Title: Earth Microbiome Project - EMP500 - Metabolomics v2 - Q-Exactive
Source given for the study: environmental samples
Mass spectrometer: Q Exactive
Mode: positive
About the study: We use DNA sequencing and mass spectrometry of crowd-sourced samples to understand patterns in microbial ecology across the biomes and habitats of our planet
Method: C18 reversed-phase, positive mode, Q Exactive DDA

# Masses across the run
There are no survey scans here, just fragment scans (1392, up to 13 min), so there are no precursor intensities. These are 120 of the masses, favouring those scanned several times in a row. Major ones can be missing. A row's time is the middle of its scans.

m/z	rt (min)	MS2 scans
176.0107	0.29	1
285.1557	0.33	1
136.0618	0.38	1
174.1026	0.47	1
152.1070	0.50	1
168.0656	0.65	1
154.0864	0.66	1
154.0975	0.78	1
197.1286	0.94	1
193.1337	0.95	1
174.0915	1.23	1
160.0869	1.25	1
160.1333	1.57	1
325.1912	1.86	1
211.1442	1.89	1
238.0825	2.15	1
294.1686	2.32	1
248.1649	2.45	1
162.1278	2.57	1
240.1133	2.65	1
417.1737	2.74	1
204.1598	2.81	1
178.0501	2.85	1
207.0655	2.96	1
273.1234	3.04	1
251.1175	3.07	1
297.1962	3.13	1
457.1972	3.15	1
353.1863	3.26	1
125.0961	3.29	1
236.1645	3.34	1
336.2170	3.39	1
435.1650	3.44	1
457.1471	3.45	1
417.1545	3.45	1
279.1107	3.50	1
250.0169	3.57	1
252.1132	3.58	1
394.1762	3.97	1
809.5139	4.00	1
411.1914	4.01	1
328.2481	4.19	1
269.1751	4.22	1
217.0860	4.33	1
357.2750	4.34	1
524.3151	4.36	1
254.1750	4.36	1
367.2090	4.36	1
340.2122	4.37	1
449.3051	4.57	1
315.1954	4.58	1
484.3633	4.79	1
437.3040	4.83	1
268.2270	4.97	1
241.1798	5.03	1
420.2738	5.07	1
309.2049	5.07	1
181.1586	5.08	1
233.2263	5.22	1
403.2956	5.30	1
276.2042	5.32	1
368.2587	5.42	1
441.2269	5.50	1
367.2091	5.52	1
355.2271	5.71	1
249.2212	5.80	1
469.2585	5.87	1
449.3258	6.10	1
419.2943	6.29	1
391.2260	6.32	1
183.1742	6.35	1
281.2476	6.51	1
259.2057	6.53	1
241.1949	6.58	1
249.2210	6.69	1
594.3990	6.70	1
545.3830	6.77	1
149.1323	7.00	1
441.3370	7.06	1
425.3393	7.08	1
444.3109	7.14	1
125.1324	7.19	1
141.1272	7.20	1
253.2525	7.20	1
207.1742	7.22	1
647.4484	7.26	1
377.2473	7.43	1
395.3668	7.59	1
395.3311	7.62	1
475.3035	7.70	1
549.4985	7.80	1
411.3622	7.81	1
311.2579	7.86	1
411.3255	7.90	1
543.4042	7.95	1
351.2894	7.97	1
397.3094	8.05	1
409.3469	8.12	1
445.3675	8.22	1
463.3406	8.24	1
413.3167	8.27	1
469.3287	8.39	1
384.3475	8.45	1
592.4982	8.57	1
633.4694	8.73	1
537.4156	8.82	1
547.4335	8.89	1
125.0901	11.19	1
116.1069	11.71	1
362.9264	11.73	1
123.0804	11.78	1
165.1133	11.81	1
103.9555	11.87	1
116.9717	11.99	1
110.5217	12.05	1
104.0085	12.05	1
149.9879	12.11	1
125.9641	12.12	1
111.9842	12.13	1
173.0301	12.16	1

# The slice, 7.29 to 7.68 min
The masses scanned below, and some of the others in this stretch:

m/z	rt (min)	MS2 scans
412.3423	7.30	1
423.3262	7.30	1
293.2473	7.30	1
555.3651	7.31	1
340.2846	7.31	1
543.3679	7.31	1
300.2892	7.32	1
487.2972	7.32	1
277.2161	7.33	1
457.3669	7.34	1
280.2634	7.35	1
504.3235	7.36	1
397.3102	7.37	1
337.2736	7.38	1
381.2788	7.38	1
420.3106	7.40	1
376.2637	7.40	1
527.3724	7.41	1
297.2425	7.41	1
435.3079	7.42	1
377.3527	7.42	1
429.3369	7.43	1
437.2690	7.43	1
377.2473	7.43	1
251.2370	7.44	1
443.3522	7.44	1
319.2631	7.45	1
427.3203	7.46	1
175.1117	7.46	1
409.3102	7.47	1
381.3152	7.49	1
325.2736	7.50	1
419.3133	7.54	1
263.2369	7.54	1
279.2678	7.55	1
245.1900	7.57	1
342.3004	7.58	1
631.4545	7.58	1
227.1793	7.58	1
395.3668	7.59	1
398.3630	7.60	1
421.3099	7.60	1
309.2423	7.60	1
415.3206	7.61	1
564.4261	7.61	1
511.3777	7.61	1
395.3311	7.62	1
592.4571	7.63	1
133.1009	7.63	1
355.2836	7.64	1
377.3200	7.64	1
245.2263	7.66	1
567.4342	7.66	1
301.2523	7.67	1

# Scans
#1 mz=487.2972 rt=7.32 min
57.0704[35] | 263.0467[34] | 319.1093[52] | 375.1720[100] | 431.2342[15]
[M+H]+ of C29H43O4P; best candidate, uncertain: CC(C)(C)c1cc2c(c(C(C)(C)C)c1)OP(=O)(O)Oc1c(cc(C(C)(C)C)cc1C(C)(C)C)C2. (p = 0.54). Likely class: Organic phosphoric acids and derivatives.
Assigned peaks: 431.2342 C25H36O4P+ (C4H8 lost); 375.1720 C21H28O4P+; 319.1093 C17H20O4P+; 263.0467 C13H12O4P+; 57.0704 C4H9+
Ranked candidates for C29H43O4P [M+H]+: CC(C)(C)c1cc2c(c(C(C)(C)C)c1)OP(=O)(O)Oc1c(cc(C(C)(C)C)cc1C(C)(C)C)C2, p=0.54; CC(C)(C)c1ccc2c(C(C)(C)C)c1Cc1c(C(C)(C)C)ccc(c1C(C)(C)C)OP(=O)(O)O2, p=0.04; COP1(=O)Oc2c(cc(C(C)(C)C)cc2C(C)(C)C)-c2cc(C(C)(C)C)cc(C(C)(C)C)c2O1, p=0.04; CC(C)(C)c1cc2c(c(C(C)(C)C)c1)Cc1c(cc(C(C)(C)C)cc1C(C)(C)C)OP(=O)(O)O2, p=0.04; other, p=0.34

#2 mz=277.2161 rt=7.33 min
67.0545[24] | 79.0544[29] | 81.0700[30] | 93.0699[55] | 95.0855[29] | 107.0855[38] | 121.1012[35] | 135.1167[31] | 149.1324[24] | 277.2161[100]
Ion formula C18H29O2+; adduct and structure open. (p = 1.00).
Assigned peaks: 277.2161 precursor; 149.1324 C11H17+; 135.1167 C10H15+; 107.0855 C8H11+; 95.0855 C7H11+; 93.0699 C7H9+; 81.0700 C6H9+; 79.0544 C6H7+; 67.0545 C5H7+

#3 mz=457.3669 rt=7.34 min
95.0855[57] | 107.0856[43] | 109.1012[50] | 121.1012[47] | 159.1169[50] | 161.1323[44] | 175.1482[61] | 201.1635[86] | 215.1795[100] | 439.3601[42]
Ion C30H49O3+, likely [M+H]+ of C30H48O3; structure open. (p = 0.75). Likely class: Prenol lipids.
Assigned peaks: 215.1795 C16H23+; 201.1635 C15H21+; 175.1482 C13H19+; 161.1323 C12H17+; 159.1169 C12H15+; 109.1012 C8H13+; 107.0856 C8H11+; 95.0855 C7H11+

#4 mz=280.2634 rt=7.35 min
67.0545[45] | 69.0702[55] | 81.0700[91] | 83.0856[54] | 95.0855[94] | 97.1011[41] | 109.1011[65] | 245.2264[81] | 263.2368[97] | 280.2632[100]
Ion formula C18H34NO+; adduct and structure open. (p = 1.00).
Assigned peaks: 280.2632 precursor; 263.2368 C18H31O+ (NH3 lost); 245.2264 C18H29+ (H2O + NH3 lost); 109.1011 C8H13+; 97.1011 C7H13+; 95.0855 C7H11+; 83.0856 C6H11+; 81.0700 C6H9+; 69.0702 C5H9+; 67.0545 C5H7+

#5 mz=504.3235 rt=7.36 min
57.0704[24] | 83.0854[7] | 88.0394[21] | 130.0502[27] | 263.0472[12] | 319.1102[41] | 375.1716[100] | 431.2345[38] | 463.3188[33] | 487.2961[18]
Appears at about the same time as scan 1, and together they fit one molecule, C29H43O4P, as [M+H]+ there and [M+NH4]+ here. [M+NH4]+ of C29H43O4P; best candidate, uncertain: CC(C)(C)c1cc2c(c(C(C)(C)C)c1)OP(=O)(O)Oc1c(cc(C(C)(C)C)cc1C(C)(C)C)C2. (p = 0.59).
Assigned peaks: 487.2961 C29H44O4P+ (NH3 lost); 431.2345 C25H36O4P+ (C4H11N lost); 375.1716 C21H28O4P+; 319.1102 C17H20O4P+; 263.0472 C13H12O4P+; 83.0854 C6H11+; 57.0704 C4H9+
Ranked candidates for C29H43O4P [M+NH4]+: CC(C)(C)c1cc2c(c(C(C)(C)C)c1)OP(=O)(O)Oc1c(cc(C(C)(C)C)cc1C(C)(C)C)C2, p=0.59; other, p=0.41

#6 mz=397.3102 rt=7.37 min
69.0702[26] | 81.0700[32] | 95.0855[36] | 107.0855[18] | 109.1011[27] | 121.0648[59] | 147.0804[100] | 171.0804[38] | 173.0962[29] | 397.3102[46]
Ion C27H41O2+, likely [M+H]+ of C27H40O2; structure open. (p = 0.76). Likely class: Steroids and steroid derivatives.
Assigned peaks: 397.3102 precursor; 173.0962 C12H13O+; 171.0804 C12H11O+; 147.0804 C10H11O+; 121.0648 C8H9O+; 109.1011 C8H13+; 107.0855 C8H11+; 95.0855 C7H11+; 81.0700 C6H9+; 69.0702 C5H9+
Ranked candidates for C27H40O2 [M+H]+: CC(C)C(=O)CCC(C)C1CCC2C3CCC4=CC(=O)C=CC4(C)C3CCC12C (in silico), p=0.11; other, p=0.89

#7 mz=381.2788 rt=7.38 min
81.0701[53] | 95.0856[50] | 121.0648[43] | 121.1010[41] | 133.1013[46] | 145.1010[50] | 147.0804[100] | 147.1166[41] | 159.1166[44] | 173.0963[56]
Ion formula probably C26H37O2+. Possibly formed in the source. (p = 0.55).
Assigned peaks: 173.0963 C12H13O+; 159.1166 C12H15+; 147.1166 C11H15+; 147.0804 C10H11O+; 145.1010 C11H13+; 133.1013 C10H13+; 121.0648 C8H9O+; 95.0856 C7H11+; 81.0701 C6H9+

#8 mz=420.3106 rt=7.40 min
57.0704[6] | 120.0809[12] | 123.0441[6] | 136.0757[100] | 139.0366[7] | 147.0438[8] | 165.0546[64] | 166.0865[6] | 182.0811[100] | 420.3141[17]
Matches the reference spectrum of Tyr-C16:0. Formula C25H41NO4, ion [M+H]+, structure CCCCCCCCCCCCCCCC(=O)NC(Cc1ccc(O)cc1)C(=O)O. Chain isomers are possible.
Assigned peaks: 420.3141 precursor; 182.0811 C9H12NO3+; 165.0546 C9H9O3+; 147.0438 C9H7O2+; 136.0757 C8H10NO+; 123.0441 C7H7O2+; 57.0704 C4H9+

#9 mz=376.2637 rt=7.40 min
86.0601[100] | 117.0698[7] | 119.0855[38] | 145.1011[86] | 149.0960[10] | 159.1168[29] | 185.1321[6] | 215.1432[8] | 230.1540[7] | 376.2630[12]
Ion formula probably C26H34NO+. (p = 0.58).
Assigned peaks: 376.2630 precursor; 230.1540 C15H20NO+; 215.1432 C15H19O+; 185.1321 C14H17+; 159.1168 C12H15+; 149.0960 C10H13O+; 145.1011 C11H13+; 119.0855 C9H11+; 117.0698 C9H9+; 86.0601 C4H8NO+

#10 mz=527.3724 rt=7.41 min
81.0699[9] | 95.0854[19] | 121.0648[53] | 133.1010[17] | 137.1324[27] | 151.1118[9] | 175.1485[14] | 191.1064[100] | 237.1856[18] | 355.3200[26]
Precursor ion composition C33H51O5+; no structure assigned.
Assigned peaks: 355.3200 C22H43O3+; 237.1856 C15H25O2+; 191.1064 C12H15O2+; 175.1485 C13H19+; 151.1118 C10H15O+; 137.1324 C10H17+; 133.1010 C10H13+; 121.0648 C8H9O+; 95.0854 C7H11+; 81.0699 C6H9+

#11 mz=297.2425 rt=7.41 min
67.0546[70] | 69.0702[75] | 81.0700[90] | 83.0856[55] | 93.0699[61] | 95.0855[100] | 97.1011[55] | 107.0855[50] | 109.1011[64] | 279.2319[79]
Ion formula C18H33O3+; adduct and structure open. (p = 1.00).
Assigned peaks: 279.2319 C18H31O2+ (H2O lost); 109.1011 C8H13+; 107.0855 C8H11+; 97.1011 C7H13+; 95.0855 C7H11+; 93.0699 C7H9+; 83.0856 C6H11+; 81.0700 C6H9+; 69.0702 C5H9+; 67.0546 C5H7+

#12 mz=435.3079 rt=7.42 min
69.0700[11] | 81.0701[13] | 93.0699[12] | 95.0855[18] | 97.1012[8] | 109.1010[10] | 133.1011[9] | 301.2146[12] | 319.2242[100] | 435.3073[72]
Ion formula probably C24H44NaO5+. (p = 0.70).
Assigned peaks: 435.3073 precursor; 319.2242 C18H32NaO3+; 301.2146 C18H30NaO2+; 133.1011 C10H13+; 109.1010 C8H13+; 97.1012 C7H13+; 95.0855 C7H11+; 93.0699 C7H9+; 81.0701 C6H9+; 69.0700 C5H9+

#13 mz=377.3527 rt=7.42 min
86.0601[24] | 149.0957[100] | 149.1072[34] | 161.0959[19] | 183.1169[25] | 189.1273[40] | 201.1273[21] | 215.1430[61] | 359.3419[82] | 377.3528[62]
Mass differences fit H2O to 359.3419. Small ions: 149.1072 C9H13N2+, 149.0957 C10H13O+, 86.0601 C4H8NO+.

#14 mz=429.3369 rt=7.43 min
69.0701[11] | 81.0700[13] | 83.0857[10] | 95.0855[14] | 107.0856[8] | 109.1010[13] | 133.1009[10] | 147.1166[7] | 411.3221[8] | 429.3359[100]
Ion formula C28H45O3+; adduct and structure open. (p = 1.00).
Assigned peaks: 429.3359 precursor; 147.1166 C11H15+; 133.1009 C10H13+; 109.1010 C8H13+; 107.0856 C8H11+; 95.0855 C7H11+; 83.0857 C6H11+; 81.0700 C6H9+; 69.0701 C5H9+
Ranked candidates for C28H44O3 [M+H]+: Ergosterol peroxide, CC(C)C(C)C=CC(C)C1CCC2C1(C)CCC1C23C=CC2(CC(O)CCC12C)OO3, p=0.33; other, p=0.67

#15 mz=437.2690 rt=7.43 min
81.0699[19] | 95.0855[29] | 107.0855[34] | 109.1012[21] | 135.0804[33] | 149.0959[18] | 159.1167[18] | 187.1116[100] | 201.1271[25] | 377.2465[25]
Ion formula probably C28H37O4+. (p = 0.70).
Assigned peaks: 377.2465 C26H33O2+ (C2H4O2 lost); 201.1271 C14H17O+; 187.1116 C13H15O+; 159.1167 C12H15+; 149.0959 C10H13O+; 135.0804 C9H11O+; 109.1012 C8H13+; 107.0855 C8H11+; 95.0855 C7H11+; 81.0699 C6H9+
Ranked candidates for C28H36O4 [M+H]+: Azadirone, CC(=O)OC1CC2C(C)(C)C(=O)C=CC2(C)C2CCC3(C)C(=CCC3c3ccoc3)C12C, p=0.28; other, p=0.72

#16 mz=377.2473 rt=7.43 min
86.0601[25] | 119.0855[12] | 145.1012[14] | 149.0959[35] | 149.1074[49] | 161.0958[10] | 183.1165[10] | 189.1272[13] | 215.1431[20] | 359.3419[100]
Small ions: 149.1074 C9H13N2+, 149.0959 C10H13O+, 145.1012 C11H13+, 119.0855 C9H11+, 86.0601 C4H8NO+.

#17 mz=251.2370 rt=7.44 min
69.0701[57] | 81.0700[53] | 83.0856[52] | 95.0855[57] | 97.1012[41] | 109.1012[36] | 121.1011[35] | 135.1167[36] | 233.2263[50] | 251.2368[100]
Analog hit: FA 18:1 | [M+H-H2O]+ | delta -14.0157 | -CH2. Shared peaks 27, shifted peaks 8. Ion formula C17H31O+.
Assigned peaks: 251.2368 precursor; 233.2263 C17H29+ (H2O lost); 135.1167 C10H15+; 109.1012 C8H13+; 97.1012 C7H13+; 95.0855 C7H11+; 83.0856 C6H11+; 81.0700 C6H9+; 69.0701 C5H9+

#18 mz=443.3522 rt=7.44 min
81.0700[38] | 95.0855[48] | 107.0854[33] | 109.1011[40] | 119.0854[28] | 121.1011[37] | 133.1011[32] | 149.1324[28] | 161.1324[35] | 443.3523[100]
Ion formula C29H47O3+; adduct and structure open. (p = 0.99).
Assigned peaks: 443.3523 precursor; 161.1324 C12H17+; 149.1324 C11H17+; 133.1011 C10H13+; 119.0854 C9H11+; 109.1011 C8H13+; 107.0854 C8H11+; 95.0855 C7H11+; 81.0700 C6H9+

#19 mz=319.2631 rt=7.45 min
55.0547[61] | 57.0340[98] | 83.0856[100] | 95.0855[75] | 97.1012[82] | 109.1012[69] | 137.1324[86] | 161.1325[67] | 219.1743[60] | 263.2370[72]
Ion formula C21H35O2+; adduct and structure open. (p = 0.99).
Assigned peaks: 263.2370 C18H31O+ (C3H4O lost); 219.1743 C15H23O+; 161.1325 C12H17+; 137.1324 C10H17+; 109.1012 C8H13+; 97.1012 C7H13+; 95.0855 C7H11+; 83.0856 C6H11+; 57.0340 C3H5O+; 55.0547 C4H7+

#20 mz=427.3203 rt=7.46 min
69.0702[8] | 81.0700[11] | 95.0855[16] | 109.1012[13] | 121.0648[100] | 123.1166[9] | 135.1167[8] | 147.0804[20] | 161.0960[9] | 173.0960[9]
Ion C28H43O3+, likely [M+H]+ of C28H42O3; structure open. (p = 0.83). Likely class: Steroids and steroid derivatives.
Assigned peaks: 173.0960 C12H13O+; 161.0960 C11H13O+; 147.0804 C10H11O+; 135.1167 C10H15+; 123.1166 C9H15+; 121.0648 C8H9O+; 109.1012 C8H13+; 95.0855 C7H11+; 81.0700 C6H9+; 69.0702 C5H9+
Ranked candidates for C28H42O3 [M+H]+: 3-oxo-cholest-1,4-dien-26-oic acid, CC(CCCC(C)C1CCC2C3CCC4=CC(=O)C=CC4(C)C3CC(C)C12C)C(=O)O, p=0.24; CC(CCC(C)C1CCC2C3CCC4=CC(=O)C=CC4(C)C3CCC12C)C(C)C(=O)O (in silico), p=0.03; other, p=0.73

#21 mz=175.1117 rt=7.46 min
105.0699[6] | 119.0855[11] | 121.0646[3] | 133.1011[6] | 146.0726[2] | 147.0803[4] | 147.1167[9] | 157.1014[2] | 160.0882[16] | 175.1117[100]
Ion formula C12H15O+; adduct and structure open. Possibly formed in the source. (p = 1.00).
Assigned peaks: 175.1117 precursor; 160.0882 C11H12O+•; 157.1014 C12H13+ (H2O lost); 147.1167 C11H15+ (CO lost); 147.0803 C10H11O+ (C2H4 lost); 146.0726 C10H10O+•; 133.1011 C10H13+ (C2H2O lost); 121.0646 C8H9O+ (C4H6 lost); 119.0855 C9H11+ (C3H4O lost); 105.0699 C8H9+ (C4H6O lost)

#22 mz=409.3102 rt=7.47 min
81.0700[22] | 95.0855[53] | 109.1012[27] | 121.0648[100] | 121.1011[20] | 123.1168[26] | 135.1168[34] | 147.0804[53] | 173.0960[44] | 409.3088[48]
Comes out with scan 20, and the two masses fit one molecule, C28H42O3, as [M+H]+ there and [M+H-H2O]+ here. So this ion is probably C28H41O2+.
Assigned peaks: 409.3088 precursor; 173.0960 C12H13O+; 147.0804 C10H11O+; 135.1168 C10H15+; 123.1168 C9H15+; 121.0648 C8H9O+; 109.1012 C8H13+; 95.0855 C7H11+; 81.0700 C6H9+

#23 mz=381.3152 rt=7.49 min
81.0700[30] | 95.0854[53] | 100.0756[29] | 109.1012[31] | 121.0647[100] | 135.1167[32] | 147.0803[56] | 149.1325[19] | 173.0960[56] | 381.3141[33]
Ion formula C27H41O+; adduct and structure open. (p = 1.00).
Assigned peaks: 381.3141 precursor; 173.0960 C12H13O+; 149.1325 C11H17+; 147.0803 C10H11O+; 135.1167 C10H15+; 121.0647 C8H9O+; 109.1012 C8H13+; 95.0854 C7H11+; 81.0700 C6H9+

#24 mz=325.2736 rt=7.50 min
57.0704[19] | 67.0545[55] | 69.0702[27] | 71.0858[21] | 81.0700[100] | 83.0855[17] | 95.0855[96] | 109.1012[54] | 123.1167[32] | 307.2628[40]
Ion formula C20H37O3+; adduct and structure open. (p = 1.00).
Assigned peaks: 307.2628 C20H35O2+ (H2O lost); 123.1167 C9H15+; 109.1012 C8H13+; 95.0855 C7H11+; 83.0855 C6H11+; 81.0700 C6H9+; 71.0858 C5H11+; 69.0702 C5H9+; 67.0545 C5H7+; 57.0704 C4H9+

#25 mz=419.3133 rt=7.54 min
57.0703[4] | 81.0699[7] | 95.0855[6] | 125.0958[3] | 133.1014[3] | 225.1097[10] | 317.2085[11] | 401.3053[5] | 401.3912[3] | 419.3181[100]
Small ions: 133.1014 C10H13+, 125.0958 C8H13O+, 95.0855 C7H11+, 81.0699 C6H9+, 57.0703 C4H9+. Tentative formulas, best first: C24H44NaO4+, score 0.24.

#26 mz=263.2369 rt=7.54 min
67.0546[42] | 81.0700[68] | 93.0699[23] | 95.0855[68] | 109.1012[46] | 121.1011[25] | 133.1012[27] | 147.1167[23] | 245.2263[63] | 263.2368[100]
Ion formula C18H31O+; adduct and structure open. (p = 1.00).
Assigned peaks: 263.2368 precursor; 245.2263 C18H29+ (H2O lost); 147.1167 C11H15+; 133.1012 C10H13+; 109.1012 C8H13+; 95.0855 C7H11+; 93.0699 C7H9+; 81.0700 C6H9+; 67.0546 C5H7+

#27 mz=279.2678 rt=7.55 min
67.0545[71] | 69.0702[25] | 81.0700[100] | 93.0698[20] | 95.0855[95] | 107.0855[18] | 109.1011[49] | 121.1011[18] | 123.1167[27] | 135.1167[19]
Ion formula C19H35O+; adduct and structure open. (p = 1.00).
Assigned peaks: 135.1167 C10H15+; 123.1167 C9H15+; 109.1011 C8H13+; 107.0855 C8H11+; 95.0855 C7H11+; 93.0698 C7H9+; 81.0700 C6H9+; 69.0702 C5H9+; 67.0545 C5H7+

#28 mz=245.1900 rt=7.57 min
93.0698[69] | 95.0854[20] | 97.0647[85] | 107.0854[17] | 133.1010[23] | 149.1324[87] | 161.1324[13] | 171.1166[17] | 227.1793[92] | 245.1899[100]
Ion formula C17H25O+; adduct and structure open. (p = 1.00).
Assigned peaks: 245.1899 precursor; 227.1793 C17H23+ (H2O lost); 171.1166 C13H15+ (C4H10O lost); 161.1324 C12H17+ (C5H8O lost); 149.1324 C11H17+ (C6H8O lost); 133.1010 C10H13+; 107.0854 C8H11+; 97.0647 C6H9O+; 95.0854 C7H11+; 93.0698 C7H9+

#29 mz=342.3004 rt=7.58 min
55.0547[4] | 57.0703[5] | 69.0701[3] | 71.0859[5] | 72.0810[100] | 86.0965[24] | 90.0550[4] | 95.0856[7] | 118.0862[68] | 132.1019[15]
Tentatively 2-(pentadecanoylamino)pentanoic acid, CCCCCCCCCCCCCCC(=O)NC(CCC)C(=O)O or a related isomer (C20H39NO3, [M+H]+). (p = 0.52).
Assigned peaks: 132.1019 C6H14NO2+; 118.0862 C5H12NO2+; 95.0856 C7H11+; 90.0550 C3H8NO2+; 86.0965 C5H12N+; 72.0810 C4H10N+; 71.0859 C5H11+; 57.0703 C4H9+
Ranked candidates for C20H39NO3 [M+H]+: 2-(pentadecanoylamino)pentanoic acid, CCCCCCCCCCCCCCC(=O)NC(CCC)C(=O)O, p=0.35; other, p=0.65

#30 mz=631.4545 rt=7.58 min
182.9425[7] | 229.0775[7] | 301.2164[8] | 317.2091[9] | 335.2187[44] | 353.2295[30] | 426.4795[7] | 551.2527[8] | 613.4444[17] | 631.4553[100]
Ion formula probably C36H64NaO7+. (p = 0.73).
Assigned peaks: 631.4553 precursor; 613.4444 C36H62NaO6+ (H2O lost); 353.2295 C18H34NaO5+; 335.2187 C18H32NaO4+; 317.2091 C18H30NaO3+; 301.2164 C20H29O2+

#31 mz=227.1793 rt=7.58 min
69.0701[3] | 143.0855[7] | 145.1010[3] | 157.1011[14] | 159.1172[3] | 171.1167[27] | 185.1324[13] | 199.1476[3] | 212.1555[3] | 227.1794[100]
Ion formula C17H23+; adduct and structure open. (p = 1.00).
Assigned peaks: 227.1794 precursor; 212.1555 C16H20+•; 199.1476 C15H19+ (C2H4 lost); 185.1324 C14H17+ (C3H6 lost); 171.1167 C13H15+ (C4H8 lost); 159.1172 C12H15+ (C5H8 lost); 157.1011 C12H13+ (C5H10 lost); 145.1010 C11H13+ (C6H10 lost); 143.0855 C11H11+ (C6H12 lost); 69.0701 C5H9+

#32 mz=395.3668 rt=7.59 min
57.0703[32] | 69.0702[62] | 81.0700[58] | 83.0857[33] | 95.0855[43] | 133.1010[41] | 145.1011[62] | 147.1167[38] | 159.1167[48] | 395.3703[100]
Small ions: 159.1167 C12H15+, 147.1167 C11H15+, 145.1011 C11H13+, 133.1010 C10H13+, 95.0855 C7H11+, 83.0857 C6H11+, 81.0700 C6H9+, 69.0702 C5H9+, 57.0703 C4H9+.

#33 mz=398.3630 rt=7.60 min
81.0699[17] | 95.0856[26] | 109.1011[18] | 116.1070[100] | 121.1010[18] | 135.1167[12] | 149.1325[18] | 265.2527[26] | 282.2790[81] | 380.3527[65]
Tentatively the lipid Cer 24:1;O2 (C24H47NO3, [M+H]+). (p = 0.50).
Assigned peaks: 380.3527 C24H46NO2+ (H2O lost); 282.2790 C18H36NO+; 265.2527 C18H33O+; 149.1325 C11H17+; 135.1167 C10H15+; 116.1070 C6H14NO+; 109.1011 C8H13+; 95.0856 C7H11+; 81.0699 C6H9+

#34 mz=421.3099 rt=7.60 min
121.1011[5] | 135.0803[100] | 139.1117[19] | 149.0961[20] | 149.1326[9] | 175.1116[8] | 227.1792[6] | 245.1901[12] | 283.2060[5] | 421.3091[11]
Ion formula probably C29H41O2+. (p = 0.81).
Assigned peaks: 421.3091 precursor; 283.2060 C20H27O+; 245.1901 C17H25O+; 227.1792 C17H23+; 175.1116 C12H15O+; 149.1326 C11H17+; 149.0961 C10H13O+; 139.1117 C9H15O+; 135.0803 C9H11O+

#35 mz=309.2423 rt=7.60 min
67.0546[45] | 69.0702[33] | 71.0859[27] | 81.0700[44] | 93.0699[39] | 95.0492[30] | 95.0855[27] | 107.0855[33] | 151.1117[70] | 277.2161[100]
Tentatively the lipid FA 18:3;O methyl ester (C19H32O3, [M+H]+). (p = 0.63).
Assigned peaks: 277.2161 C18H29O2+ (CH4O lost); 151.1117 C10H15O+; 107.0855 C8H11+; 95.0855 C7H11+; 95.0492 C6H7O+; 93.0699 C7H9+; 81.0700 C6H9+; 71.0859 C5H11+; 69.0702 C5H9+; 67.0546 C5H7+

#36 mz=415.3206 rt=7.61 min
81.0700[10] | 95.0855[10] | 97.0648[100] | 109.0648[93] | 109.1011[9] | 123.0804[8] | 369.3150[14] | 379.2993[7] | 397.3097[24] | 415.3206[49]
Tentatively Delta4-dafachronate, CC(CCCC(C)C1CCC2C3CCC4=CC(=O)CCC4(C)C3CCC12C)C(=O)O or a related isomer (C27H42O3, [M+H]+). (p = 0.51). Likely class: Steroids and steroid derivatives.
Assigned peaks: 415.3206 precursor; 397.3097 C27H41O2+ (H2O lost); 379.2993 C27H39O+ (2 H2O lost); 369.3150 C26H41O+ (CH2O2 lost); 123.0804 C8H11O+; 109.1011 C8H13+; 109.0648 C7H9O+; 97.0648 C6H9O+; 95.0855 C7H11+; 81.0700 C6H9+
Ranked candidates for C27H42O3 [M+H]+: Delta4-dafachronate, CC(CCCC(C)C1CCC2C3CCC4=CC(=O)CCC4(C)C3CCC12C)C(=O)O, p=0.35; CC(C)CCCC(C(=O)O)C1CCC2C3CCC4=CC(=O)CCC4(C)C3CCC12C (in silico), p=0.05; other, p=0.60

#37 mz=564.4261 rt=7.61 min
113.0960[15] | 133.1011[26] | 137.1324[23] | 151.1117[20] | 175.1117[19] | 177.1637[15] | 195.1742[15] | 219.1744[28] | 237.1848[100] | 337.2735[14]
Ion formula C33H58NO6+; adduct and structure open. (p = 0.93).
Assigned peaks: 337.2735 C21H37O3+; 237.1848 C15H25O2+; 219.1744 C15H23O+; 195.1742 C13H23O+; 177.1637 C13H21+; 175.1117 C12H15O+; 151.1117 C10H15O+; 137.1324 C10H17+; 133.1011 C10H13+; 113.0960 C7H13O+

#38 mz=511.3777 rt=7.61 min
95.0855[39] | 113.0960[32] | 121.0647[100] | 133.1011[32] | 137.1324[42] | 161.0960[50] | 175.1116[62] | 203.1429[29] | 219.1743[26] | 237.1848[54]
Ion formula probably C33H51O4+. (p = 0.90).
Assigned peaks: 237.1848 C15H25O2+; 219.1743 C15H23O+; 203.1429 C14H19O+; 175.1116 C12H15O+; 161.0960 C11H13O+; 137.1324 C10H17+; 133.1011 C10H13+; 121.0647 C8H9O+; 113.0960 C7H13O+; 95.0855 C7H11+

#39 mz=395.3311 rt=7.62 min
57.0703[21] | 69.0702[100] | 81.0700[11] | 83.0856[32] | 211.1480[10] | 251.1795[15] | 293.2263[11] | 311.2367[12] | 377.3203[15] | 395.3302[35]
Ion C28H43O+, likely [M+H]+ of C28H42O; structure open. (p = 0.76).
Assigned peaks: 395.3302 precursor; 377.3203 C28H41+ (H2O lost); 311.2367 C22H31O+ (C6H12 lost); 293.2263 C22H29+; 251.1795 C19H23+; 211.1480 C16H19+; 83.0856 C6H11+; 81.0700 C6H9+; 69.0702 C5H9+; 57.0703 C4H9+
Ranked candidates: CC(C)C(C)C=CC(C)C1CC=C2C3=C(CCC21C)C1(C)CCC(O)CC1=CC3 as [M+H]+, p=0.21; Cerevisterol, CC(C)C(C)C=CC(C)C1CCC2C3=CC(O)C4(O)CC(O)CCC4(C)C3CCC21C as [M+H-2H2O]+, p=0.14; other, p=0.65

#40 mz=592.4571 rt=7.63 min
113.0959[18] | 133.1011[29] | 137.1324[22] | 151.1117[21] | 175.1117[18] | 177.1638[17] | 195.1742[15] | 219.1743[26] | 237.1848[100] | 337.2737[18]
Ion C35H62NO6+, likely [M+NH4]+ of C35H58O6; structure open. (p = 0.78).
Assigned peaks: 337.2737 C21H37O3+; 237.1848 C15H25O2+; 219.1743 C15H23O+; 195.1742 C13H23O+; 177.1638 C13H21+; 175.1117 C12H15O+; 151.1117 C10H15O+; 137.1324 C10H17+; 133.1011 C10H13+; 113.0959 C7H13O+

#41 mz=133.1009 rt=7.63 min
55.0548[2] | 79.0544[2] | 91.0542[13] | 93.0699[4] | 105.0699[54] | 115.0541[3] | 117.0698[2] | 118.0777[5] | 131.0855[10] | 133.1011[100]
Ion formula C10H13+; adduct and structure open. Possibly formed in the source. (p = 1.00).
Assigned peaks: 133.1011 precursor; 117.0698 C9H9+ (CH4 lost); 105.0699 C8H9+ (C2H4 lost); 93.0699 C7H9+ (C3H4 lost); 91.0542 C7H7+ (C3H6 lost)

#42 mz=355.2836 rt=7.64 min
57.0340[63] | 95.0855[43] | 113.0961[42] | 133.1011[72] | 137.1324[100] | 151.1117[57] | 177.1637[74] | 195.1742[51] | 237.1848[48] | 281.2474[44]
Ion formula probably C21H39O4+. (p = 0.82).
Assigned peaks: 281.2474 C18H33O2+ (C3H6O2 lost); 237.1848 C15H25O2+; 195.1742 C13H23O+; 177.1637 C13H21+; 151.1117 C10H15O+; 137.1324 C10H17+; 133.1011 C10H13+; 113.0961 C7H13O+; 95.0855 C7H11+; 57.0340 C3H5O+

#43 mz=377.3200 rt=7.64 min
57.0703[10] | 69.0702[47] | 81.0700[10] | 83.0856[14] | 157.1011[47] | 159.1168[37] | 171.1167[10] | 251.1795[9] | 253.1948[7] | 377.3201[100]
Appears at about the same time as scan 39, and together they fit one molecule, C28H42O, as [M+H]+ there and [M+H-H2O]+ here. The ion is then C28H41+.
Assigned peaks: 377.3201 precursor; 253.1948 C19H25+; 251.1795 C19H23+; 171.1167 C13H15+; 159.1168 C12H15+; 157.1011 C12H13+; 83.0856 C6H11+; 81.0700 C6H9+; 69.0702 C5H9+; 57.0703 C4H9+

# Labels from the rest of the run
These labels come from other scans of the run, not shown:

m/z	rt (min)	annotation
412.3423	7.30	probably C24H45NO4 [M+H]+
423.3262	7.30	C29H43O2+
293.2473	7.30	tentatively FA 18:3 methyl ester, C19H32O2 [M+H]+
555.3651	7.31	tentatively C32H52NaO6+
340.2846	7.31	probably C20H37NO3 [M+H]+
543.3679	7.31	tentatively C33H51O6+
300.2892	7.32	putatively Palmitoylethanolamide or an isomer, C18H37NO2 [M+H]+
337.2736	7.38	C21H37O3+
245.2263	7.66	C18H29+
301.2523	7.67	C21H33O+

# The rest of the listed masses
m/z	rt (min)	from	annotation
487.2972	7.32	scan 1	tentatively CC(C)(C)c1cc2c(c(C(C)(C)C)c1)OP(=O)(O)Oc1c(cc(C(C)(C)C)cc1C(C)(C)C)C2, C29H43O4P [M+H]+, usually a lab contaminant
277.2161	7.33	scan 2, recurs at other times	C18H29O2+ (perhaps background, or a peak's tail)
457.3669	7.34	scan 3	probably C30H48O3 [M+H]+
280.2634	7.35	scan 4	C18H34NO+
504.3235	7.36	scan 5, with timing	probably [M+NH4]+ of the molecule that gives 487.2972 (C29H43O4P), usually a lab contaminant
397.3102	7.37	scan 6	probably C27H40O2 [M+H]+
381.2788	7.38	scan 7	tentatively C26H37O2+
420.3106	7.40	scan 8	putatively Tyr-C16:0 or an isomer, C25H41NO4 [M+H]+
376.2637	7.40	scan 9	tentatively C26H34NO+
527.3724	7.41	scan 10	C33H51O5+
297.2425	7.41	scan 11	C18H33O3+
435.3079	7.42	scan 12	tentatively C24H44NaO5+
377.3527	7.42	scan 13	no label
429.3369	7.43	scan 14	C28H45O3+
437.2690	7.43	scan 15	tentatively C28H37O4+
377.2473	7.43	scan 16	no label
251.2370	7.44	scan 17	C17H31O+
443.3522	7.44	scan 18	C29H47O3+
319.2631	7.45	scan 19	C21H35O2+
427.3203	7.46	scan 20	probably C28H42O3 [M+H]+
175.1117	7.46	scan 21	C12H15O+
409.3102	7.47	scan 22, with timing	probably [M+H-H2O]+ of the molecule that gives 427.3203 (C28H42O3)
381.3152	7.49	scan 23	C27H41O+
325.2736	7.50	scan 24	C20H37O3+
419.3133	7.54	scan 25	no label
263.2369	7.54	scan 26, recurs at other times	C18H31O+ (perhaps background, or a peak's tail)
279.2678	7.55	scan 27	C19H35O+
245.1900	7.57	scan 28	C17H25O+
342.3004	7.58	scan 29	tentatively 2-(pentadecanoylamino)pentanoic acid or an isomer, C20H39NO3 [M+H]+
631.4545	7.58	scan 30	tentatively C36H64NaO7+
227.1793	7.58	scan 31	C17H23+
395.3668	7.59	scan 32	no label
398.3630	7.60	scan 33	tentatively Cer 24:1;O2, C24H47NO3 [M+H]+
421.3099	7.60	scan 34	tentatively C29H41O2+
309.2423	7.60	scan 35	tentatively FA 18:3;O methyl ester, C19H32O3 [M+H]+
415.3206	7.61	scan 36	tentatively Delta4-dafachronate or an isomer, C27H42O3 [M+H]+
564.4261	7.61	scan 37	C33H58NO6+
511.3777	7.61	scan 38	tentatively C33H51O4+
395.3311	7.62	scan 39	probably C28H42O [M+H]+
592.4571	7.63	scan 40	probably C35H58O6 [M+NH4]+
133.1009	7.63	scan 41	C10H13+
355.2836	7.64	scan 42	tentatively C21H39O4+
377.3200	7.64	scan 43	C28H41+
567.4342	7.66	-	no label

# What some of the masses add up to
- At 7.32 min, 2 masses probably come from one molecule, tentatively CC(C)(C)c1cc2c(c(C(C)(C)C)c1)OP(=O)(O)Oc1c(cc(C(C)(C)C)cc1C(C)(C)C)C2 (C29H43O4P), usually a lab contaminant: 487.2972 [M+H]+ and 504.3235 [M+NH4]+.
- At 7.46 min, 2 masses probably come from one molecule, C28H42O3: 427.3203 [M+H]+ and 409.3102 [M+H-H2O]+.